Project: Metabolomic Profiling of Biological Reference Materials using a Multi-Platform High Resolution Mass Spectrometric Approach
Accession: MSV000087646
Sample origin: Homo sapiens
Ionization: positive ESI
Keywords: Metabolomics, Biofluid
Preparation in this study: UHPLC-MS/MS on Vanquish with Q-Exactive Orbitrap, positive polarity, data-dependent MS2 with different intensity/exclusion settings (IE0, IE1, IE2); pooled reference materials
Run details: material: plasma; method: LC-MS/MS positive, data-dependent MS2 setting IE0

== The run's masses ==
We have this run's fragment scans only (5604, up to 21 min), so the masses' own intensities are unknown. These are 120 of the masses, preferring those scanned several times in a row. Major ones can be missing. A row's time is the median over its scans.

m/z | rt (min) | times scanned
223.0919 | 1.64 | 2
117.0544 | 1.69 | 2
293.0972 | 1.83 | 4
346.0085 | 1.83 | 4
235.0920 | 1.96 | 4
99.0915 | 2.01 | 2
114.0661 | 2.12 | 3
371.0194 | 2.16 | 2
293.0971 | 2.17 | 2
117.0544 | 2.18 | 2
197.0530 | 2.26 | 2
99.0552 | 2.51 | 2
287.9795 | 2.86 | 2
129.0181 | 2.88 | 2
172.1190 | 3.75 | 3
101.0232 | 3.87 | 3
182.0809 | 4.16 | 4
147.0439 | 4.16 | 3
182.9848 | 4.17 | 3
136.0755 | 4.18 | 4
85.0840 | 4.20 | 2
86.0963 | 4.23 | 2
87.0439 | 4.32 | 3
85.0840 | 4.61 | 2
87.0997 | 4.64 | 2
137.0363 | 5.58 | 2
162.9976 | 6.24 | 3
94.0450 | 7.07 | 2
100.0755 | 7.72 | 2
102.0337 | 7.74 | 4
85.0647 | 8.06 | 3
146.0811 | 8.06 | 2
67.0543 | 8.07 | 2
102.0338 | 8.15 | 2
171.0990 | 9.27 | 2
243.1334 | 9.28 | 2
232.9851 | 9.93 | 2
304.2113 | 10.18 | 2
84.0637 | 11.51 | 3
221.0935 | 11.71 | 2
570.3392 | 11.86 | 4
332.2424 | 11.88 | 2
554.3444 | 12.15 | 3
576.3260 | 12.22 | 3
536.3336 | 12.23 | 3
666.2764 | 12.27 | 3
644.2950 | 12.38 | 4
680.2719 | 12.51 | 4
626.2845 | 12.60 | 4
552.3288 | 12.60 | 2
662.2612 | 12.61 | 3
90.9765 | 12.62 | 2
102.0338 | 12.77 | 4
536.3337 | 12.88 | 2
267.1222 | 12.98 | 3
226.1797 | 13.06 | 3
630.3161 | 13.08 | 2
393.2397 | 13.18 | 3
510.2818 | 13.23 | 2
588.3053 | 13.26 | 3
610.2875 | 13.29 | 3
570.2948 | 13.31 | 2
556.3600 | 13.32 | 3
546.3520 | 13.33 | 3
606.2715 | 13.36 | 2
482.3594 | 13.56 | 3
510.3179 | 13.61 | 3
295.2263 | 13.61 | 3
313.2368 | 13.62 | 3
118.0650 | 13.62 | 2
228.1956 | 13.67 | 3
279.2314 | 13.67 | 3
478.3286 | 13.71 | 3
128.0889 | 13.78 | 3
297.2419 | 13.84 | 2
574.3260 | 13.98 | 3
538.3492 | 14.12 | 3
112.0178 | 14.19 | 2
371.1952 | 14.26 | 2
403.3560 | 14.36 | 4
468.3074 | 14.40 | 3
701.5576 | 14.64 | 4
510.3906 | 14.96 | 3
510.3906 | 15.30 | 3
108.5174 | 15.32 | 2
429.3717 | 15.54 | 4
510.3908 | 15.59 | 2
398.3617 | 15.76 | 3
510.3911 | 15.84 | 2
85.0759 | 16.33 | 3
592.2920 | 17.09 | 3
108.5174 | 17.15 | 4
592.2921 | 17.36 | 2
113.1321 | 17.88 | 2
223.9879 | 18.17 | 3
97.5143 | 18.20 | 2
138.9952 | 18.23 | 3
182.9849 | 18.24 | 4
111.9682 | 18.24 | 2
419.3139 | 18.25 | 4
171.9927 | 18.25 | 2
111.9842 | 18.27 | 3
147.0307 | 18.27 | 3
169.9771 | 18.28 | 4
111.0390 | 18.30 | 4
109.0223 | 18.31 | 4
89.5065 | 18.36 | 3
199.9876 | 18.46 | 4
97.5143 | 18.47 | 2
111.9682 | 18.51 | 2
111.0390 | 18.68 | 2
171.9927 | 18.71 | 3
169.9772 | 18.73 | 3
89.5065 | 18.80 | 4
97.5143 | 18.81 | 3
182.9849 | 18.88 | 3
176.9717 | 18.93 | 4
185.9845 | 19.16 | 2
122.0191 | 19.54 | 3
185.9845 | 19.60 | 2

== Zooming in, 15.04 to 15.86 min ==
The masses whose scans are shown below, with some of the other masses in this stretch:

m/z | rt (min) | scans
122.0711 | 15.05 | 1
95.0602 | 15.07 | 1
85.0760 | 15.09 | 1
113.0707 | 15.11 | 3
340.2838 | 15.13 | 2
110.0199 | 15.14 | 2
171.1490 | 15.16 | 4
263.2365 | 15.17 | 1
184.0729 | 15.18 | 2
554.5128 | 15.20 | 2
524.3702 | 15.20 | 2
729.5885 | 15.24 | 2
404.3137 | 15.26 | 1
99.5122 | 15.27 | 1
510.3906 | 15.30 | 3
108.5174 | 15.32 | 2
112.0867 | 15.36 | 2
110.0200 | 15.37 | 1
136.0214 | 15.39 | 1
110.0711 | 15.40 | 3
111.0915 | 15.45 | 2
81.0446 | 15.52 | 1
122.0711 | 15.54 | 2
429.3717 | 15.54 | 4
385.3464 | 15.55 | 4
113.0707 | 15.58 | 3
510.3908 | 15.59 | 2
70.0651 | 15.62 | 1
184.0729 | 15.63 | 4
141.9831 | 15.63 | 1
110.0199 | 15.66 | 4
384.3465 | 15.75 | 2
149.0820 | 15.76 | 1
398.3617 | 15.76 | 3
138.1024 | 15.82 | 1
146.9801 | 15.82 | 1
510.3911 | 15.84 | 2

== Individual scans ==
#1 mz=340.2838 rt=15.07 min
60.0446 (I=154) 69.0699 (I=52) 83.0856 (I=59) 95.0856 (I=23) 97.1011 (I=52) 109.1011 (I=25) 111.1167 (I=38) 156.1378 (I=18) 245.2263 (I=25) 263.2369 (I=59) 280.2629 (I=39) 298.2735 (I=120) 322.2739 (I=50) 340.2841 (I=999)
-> Ion C20H38NO3+, likely [M+H]+ of C20H37NO3; structure open. (p = 0.74). Class: Fatty Acyls.
Peaks:
340.2841 C20H38NO3+ precursor
322.2739 C20H36NO2+ (H2O lost)
298.2735 C18H36NO2+ (C2H2O lost)
280.2629 C18H34NO+ (C2H4O2 lost)
263.2369 C18H31O+ (C2H7NO2 lost)
245.2263 C18H29+
156.1378 C9H18NO+
111.1167 C8H15+
109.1011 C8H13+
97.1011 C7H13+
95.0856 C7H11+
83.0856 C6H11+
69.0699 C5H9+
60.0446 C2H6NO+

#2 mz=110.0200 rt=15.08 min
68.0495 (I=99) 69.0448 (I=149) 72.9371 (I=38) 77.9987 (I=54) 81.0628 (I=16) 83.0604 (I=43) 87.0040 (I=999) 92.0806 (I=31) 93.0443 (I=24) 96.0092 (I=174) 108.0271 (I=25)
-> Reads as inorganic or metal-containing ion. This scan alone may not settle the call. (p = 0.90)

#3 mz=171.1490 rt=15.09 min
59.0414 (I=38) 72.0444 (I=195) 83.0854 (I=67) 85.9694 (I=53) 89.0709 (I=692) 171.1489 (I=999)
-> Tentatively 3-Cyclohexyl-1,1-dimethylurea, CN(C)C(=O)NC1CCCCC1 or a related isomer (C9H18N2O, [M+H]+). (p = 0.57).
Chance of each structure for C9H18N2O [M+H]+:
3-Cyclohexyl-1,1-dimethylurea, CN(C)C(=O)NC1CCCCC1: 0.33
something else: 0.67
Peaks:
171.1489 C9H19N2O+ precursor
89.0709 C3H9N2O+ (C6H10 lost)
83.0854 C6H11+ (C3H8N2O lost)
72.0444 C3H6NO+ (C6H13N lost)

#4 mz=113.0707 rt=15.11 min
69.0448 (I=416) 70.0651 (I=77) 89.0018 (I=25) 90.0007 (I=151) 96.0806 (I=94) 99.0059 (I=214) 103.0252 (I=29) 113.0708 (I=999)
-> Ion C5H9N2O+, likely [M+H]+ of C5H8N2O; structure open. (p = 0.88).
Chance of each structure for C5H8N2O [M+H]+:
OCCn1ccnc1: 0.45
something else: 0.55
Peaks:
113.0708 C5H9N2O+ precursor
70.0651 C4H8N+ (HNCO lost)
69.0448 C3H5N2+ (C2H4O lost)

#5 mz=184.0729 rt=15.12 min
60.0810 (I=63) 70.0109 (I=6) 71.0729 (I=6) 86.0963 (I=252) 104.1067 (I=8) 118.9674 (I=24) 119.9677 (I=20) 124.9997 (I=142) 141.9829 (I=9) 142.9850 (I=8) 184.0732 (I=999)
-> The ion is C5H15NO4P+. Possibly formed in the source. (p = 1.00).
Peaks:
184.0732 C5H15NO4P+ precursor
124.9997 C2H6O4P+ (C3H9N lost)
86.0963 C5H12N+ (H3PO4 lost)
60.0810 C3H10N+

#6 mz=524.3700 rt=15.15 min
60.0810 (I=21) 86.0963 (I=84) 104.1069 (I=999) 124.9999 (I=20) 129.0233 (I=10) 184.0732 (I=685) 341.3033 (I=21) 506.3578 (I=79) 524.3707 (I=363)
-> Lipid: LPC 18:0 (C26H54NO7P, [M+H]+).
Peaks:
524.3707 C26H55NO7P+ precursor
184.0732 C5H15NO4P+
104.1069 C5H14NO+
86.0963 C5H12N+

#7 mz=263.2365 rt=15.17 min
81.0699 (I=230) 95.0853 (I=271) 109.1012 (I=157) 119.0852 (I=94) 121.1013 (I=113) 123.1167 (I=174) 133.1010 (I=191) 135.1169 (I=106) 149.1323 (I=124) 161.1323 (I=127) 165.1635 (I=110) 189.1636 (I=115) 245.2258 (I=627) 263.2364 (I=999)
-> The ion is C18H31O+. (p = 1.00). Class: Fatty Acyls.
Peaks:
263.2364 C18H31O+ precursor
245.2258 C18H29+ (H2O lost)
189.1636 C14H21+ (C4H10O lost)
165.1635 C12H21+ (C6H10O lost)
161.1323 C12H17+
149.1323 C11H17+
135.1169 C10H15+
133.1010 C10H13+
123.1167 C9H15+
121.1013 C9H13+
119.0852 C9H11+
109.1012 C8H13+
95.0853 C7H11+
81.0699 C6H9+

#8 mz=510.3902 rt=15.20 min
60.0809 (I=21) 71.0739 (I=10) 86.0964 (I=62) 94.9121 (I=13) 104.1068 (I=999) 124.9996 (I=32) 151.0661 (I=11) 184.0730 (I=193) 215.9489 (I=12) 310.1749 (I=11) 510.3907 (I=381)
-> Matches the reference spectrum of LPC O-18:0: C26H56NO6P, ion [M+H]+. Class: ether lysophosphatidylcholine.
Peaks:
510.3907 C26H57NO6P+ precursor
184.0730 C5H15NO4P+
124.9996 C2H6O4P+
104.1068 C5H14NO+
86.0964 C5H12N+
60.0809 C3H10N+

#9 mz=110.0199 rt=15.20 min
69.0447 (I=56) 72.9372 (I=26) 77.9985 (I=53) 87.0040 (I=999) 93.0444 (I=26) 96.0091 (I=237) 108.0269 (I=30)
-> Reads as inorganic or metal-containing ion. (p = 0.92)

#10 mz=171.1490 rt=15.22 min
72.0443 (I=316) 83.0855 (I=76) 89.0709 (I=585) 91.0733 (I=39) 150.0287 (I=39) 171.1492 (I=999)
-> Tentatively 3-Cyclohexyl-1,1-dimethylurea, CN(C)C(=O)NC1CCCCC1 or a related isomer (C9H18N2O, [M+H]+). (p = 0.58).
Chance of each structure for C9H18N2O [M+H]+:
3-Cyclohexyl-1,1-dimethylurea, CN(C)C(=O)NC1CCCCC1: 0.33
something else: 0.67
Peaks:
171.1492 C9H19N2O+ precursor
89.0709 C3H9N2O+ (C6H10 lost)
83.0855 C6H11+ (C3H8N2O lost)
72.0443 C3H6NO+ (C6H13N lost)

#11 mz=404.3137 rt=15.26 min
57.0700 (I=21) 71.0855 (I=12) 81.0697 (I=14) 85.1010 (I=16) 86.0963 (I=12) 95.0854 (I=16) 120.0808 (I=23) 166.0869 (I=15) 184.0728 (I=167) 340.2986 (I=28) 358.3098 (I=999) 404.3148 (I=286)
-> Neutral losses: CH2O2 to 358.3098. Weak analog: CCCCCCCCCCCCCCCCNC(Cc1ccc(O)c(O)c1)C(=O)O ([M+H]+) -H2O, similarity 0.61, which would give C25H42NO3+.

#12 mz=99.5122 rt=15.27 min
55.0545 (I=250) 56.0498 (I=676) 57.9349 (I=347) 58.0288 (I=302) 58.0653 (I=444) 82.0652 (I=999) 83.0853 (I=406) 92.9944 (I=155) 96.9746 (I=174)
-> No annotation.

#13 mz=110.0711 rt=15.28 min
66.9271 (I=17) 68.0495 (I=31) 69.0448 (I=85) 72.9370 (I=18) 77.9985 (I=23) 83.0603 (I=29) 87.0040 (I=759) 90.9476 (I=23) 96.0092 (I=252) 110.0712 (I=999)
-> Ion formula probably C5H8N3+. This scan alone may not settle the call. Much of the strong signal is not assigned to this ion.

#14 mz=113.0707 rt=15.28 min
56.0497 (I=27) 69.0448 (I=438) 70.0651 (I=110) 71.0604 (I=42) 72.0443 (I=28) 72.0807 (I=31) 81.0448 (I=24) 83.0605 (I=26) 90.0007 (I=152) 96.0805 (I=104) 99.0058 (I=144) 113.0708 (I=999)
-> Ion C5H9N2O+, likely [M+H]+ of C5H8N2O; structure open. (p = 0.87).
Chance of each structure for C5H8N2O [M+H]+:
OCCn1ccnc1: 0.45
something else: 0.55
Peaks:
113.0708 C5H9N2O+ precursor
83.0605 C4H7N2+ (CH2O lost)
81.0448 C4H5N2+ (CH4O lost)
72.0443 C3H6NO+ (C2H3N lost)
71.0604 C3H7N2+ (C2H2O lost)
70.0651 C4H8N+ (HNCO lost)
69.0448 C3H5N2+ (C2H4O lost)
56.0497 C3H6N+ (C2H3NO lost)

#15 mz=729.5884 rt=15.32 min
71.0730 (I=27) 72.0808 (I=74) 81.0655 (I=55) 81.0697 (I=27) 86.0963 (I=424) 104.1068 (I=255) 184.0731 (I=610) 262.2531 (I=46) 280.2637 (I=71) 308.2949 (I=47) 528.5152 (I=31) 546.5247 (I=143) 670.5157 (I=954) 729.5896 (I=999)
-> Probably SM 36:2;O2, C41H81N2O6P, as [M+H]+. (p = 0.89).
Peaks:
729.5896 C41H82N2O6P+ precursor
670.5157 C38H73NO6P+ (C3H9N lost)
546.5247 C36H68NO2+
308.2949 C20H38NO+
280.2637 C18H34NO+
262.2531 C18H32N+
184.0731 C5H15NO4P+
104.1068 C5H14NO+
86.0963 C5H12N+
72.0808 C4H10N+

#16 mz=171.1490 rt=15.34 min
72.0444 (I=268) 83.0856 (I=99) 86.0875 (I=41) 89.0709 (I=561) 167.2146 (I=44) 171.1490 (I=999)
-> Tentatively 3-Cyclohexyl-1,1-dimethylurea, CN(C)C(=O)NC1CCCCC1 or a related isomer (C9H18N2O, [M+H]+). (p = 0.57).
Chance of each structure for C9H18N2O [M+H]+:
3-Cyclohexyl-1,1-dimethylurea, CN(C)C(=O)NC1CCCCC1: 0.33
something else: 0.67
Peaks:
171.1490 C9H19N2O+ precursor
89.0709 C3H9N2O+ (C6H10 lost)
83.0856 C6H11+ (C3H8N2O lost)
72.0444 C3H6NO+ (C6H13N lost)

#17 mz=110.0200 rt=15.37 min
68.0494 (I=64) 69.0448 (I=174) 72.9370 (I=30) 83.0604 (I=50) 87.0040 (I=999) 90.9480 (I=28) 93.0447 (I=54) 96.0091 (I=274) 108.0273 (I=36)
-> Reads as inorganic or metal-containing ion. This scan alone may not settle the call. (p = 0.90)

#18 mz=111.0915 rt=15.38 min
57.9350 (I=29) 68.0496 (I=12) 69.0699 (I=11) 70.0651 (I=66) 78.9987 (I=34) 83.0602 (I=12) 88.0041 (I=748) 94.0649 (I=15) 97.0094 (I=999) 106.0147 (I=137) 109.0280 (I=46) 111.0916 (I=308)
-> The ion is C6H11N2+. This scan alone may not settle the call. Much of the strong signal is not assigned to this ion.

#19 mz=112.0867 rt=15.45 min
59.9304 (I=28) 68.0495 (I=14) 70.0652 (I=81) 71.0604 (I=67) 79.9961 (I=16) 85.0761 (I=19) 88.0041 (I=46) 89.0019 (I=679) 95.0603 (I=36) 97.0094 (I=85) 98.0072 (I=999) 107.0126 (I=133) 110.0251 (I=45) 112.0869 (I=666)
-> Ion C5H10N3+, likely [M+H]+ of C5H9N3; structure open. Much of the strong signal is not assigned to this ion.

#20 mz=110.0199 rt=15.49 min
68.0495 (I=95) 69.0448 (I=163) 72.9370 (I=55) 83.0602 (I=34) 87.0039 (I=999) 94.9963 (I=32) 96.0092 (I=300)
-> Reads as inorganic or metal-containing ion. This scan alone may not settle the call. (p = 0.90)

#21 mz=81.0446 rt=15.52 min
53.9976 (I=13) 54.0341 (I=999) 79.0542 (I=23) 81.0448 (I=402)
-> Ion C4H5N2+, likely [M+H]+ of C4H4N2; structure open. This scan alone may not settle the call. (p = 0.92).
Peaks:
81.0448 C4H5N2+ precursor
54.0341 C3H4N+ (HCN lost)

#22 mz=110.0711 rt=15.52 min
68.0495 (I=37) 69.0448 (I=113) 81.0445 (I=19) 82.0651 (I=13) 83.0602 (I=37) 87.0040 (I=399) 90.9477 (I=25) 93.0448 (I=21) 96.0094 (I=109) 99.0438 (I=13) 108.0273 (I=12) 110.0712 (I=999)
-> Ion C5H8N3+, likely [M+H]+ of C5H7N3; structure open.

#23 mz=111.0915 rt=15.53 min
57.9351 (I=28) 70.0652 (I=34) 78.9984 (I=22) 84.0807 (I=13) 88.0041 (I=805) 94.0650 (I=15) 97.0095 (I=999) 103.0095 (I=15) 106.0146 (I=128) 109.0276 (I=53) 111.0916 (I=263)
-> The ion is C6H11N2+. This scan alone may not settle the call. Much of the strong signal is not assigned to this ion.

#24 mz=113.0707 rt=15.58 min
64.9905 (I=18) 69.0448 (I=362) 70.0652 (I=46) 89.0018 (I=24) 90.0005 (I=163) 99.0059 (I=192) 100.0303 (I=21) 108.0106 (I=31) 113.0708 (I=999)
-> Ion C5H9N2O+, likely [M+H]+ of C5H8N2O; structure open. (p = 0.87).
Chance of each structure for C5H8N2O [M+H]+:
OCCn1ccnc1: 0.45
something else: 0.55
Peaks:
113.0708 C5H9N2O+ precursor
70.0652 C4H8N+ (HNCO lost)
69.0448 C3H5N2+ (C2H4O lost)

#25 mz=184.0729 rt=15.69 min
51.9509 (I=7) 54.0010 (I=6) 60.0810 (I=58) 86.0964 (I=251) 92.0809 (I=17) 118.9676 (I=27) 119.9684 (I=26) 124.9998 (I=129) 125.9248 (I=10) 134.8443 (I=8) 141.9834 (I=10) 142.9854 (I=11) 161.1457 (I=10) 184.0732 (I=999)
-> The ion is C5H15NO4P+. (p = 0.98). Class: Organonitrogen compounds. This scan alone may not settle the call.
Peaks:
184.0732 C5H15NO4P+ precursor
124.9998 C2H6O4P+ (C3H9N lost)
86.0964 C5H12N+ (H3PO4 lost)
60.0810 C3H10N+

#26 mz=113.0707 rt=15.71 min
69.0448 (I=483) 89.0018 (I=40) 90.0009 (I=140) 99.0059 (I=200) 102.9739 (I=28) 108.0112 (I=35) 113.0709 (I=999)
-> Ion C5H9N2O+, likely [M+H]+ of C5H8N2O; structure open. (p = 0.87).
Chance of each structure for C5H8N2O [M+H]+:
OCCn1ccnc1: 0.45
something else: 0.55
Peaks:
113.0709 C5H9N2O+ precursor
69.0448 C3H5N2+ (C2H4O lost)

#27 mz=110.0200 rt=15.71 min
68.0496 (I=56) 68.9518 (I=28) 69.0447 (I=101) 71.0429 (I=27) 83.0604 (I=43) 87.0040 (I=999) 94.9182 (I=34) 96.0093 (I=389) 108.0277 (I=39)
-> Reads as inorganic or metal-containing ion. This scan alone may not settle the call. (p = 0.90)

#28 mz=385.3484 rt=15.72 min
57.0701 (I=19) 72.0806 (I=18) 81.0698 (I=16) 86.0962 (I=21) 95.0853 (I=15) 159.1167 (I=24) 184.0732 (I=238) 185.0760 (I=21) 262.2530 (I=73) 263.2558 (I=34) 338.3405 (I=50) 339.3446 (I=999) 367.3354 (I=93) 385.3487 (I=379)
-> The ion is C23H46NO3+. What was isolated is the M+1 isotope of that ion.

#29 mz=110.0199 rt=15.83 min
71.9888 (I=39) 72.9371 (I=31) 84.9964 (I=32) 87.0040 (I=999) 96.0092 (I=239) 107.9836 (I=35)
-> Reads as inorganic or metal-containing ion. (p = 0.92)

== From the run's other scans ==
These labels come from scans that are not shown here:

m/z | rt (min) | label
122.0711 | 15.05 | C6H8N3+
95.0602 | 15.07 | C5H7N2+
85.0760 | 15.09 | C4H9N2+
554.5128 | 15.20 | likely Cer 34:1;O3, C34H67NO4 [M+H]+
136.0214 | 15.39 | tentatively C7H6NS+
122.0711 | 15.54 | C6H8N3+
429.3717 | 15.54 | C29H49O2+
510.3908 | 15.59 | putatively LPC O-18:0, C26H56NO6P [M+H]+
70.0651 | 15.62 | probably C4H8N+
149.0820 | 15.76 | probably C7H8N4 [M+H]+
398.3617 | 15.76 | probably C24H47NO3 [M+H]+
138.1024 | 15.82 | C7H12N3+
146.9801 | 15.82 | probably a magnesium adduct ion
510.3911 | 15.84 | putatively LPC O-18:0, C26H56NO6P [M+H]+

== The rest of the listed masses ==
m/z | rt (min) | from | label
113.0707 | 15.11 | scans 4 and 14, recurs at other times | probably C5H8N2O [M+H]+ (perhaps background, or a peak's tail)
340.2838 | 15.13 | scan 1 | probably C20H37NO3 [M+H]+
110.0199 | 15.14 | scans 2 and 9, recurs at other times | probably an inorganic or metal-containing ion (perhaps background, or a peak's tail)
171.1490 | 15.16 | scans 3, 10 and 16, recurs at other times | tentatively 3-Cyclohexyl-1,1-dimethylurea or an isomer, C9H18N2O [M+H]+ (perhaps background, or a peak's tail)
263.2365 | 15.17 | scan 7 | C18H31O+
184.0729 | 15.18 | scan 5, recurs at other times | C5H15NO4P+ (perhaps background, or a peak's tail)
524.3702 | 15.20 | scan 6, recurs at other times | LPC 18:0, C26H54NO7P [M+H]+ (perhaps background, or a peak's tail)
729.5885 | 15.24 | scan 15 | likely SM 36:2;O2, C41H81N2O6P [M+H]+
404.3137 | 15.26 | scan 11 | no label
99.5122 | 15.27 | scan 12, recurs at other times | no label (perhaps background, or a peak's tail)
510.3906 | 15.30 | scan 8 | putatively LPC O-18:0, C26H56NO6P [M+H]+
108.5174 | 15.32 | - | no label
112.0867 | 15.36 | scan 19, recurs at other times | probably C5H9N3 [M+H]+ (the spectrum may be mixed) (perhaps background, or a peak's tail)
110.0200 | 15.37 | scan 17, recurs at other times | probably an inorganic or metal-containing ion (perhaps background, or a peak's tail)
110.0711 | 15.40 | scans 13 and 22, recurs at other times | probably C5H7N3 [M+H]+ (perhaps background, or a peak's tail)
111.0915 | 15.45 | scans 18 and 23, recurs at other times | probably C6H11N2+ (the spectrum may be mixed) (perhaps background, or a peak's tail)
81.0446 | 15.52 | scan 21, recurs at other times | probably C4H4N2 [M+H]+ (perhaps background, or a peak's tail)
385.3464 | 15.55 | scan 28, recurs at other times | perhaps an isotope peak of C23H46NO3+ (perhaps background, or a peak's tail)
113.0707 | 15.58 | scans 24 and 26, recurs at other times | probably C5H8N2O [M+H]+ (perhaps background, or a peak's tail)
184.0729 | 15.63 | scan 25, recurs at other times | probably C5H15NO4P+ (perhaps background, or a peak's tail)
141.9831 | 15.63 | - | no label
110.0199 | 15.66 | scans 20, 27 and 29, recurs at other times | probably an inorganic or metal-containing ion (perhaps background, or a peak's tail)
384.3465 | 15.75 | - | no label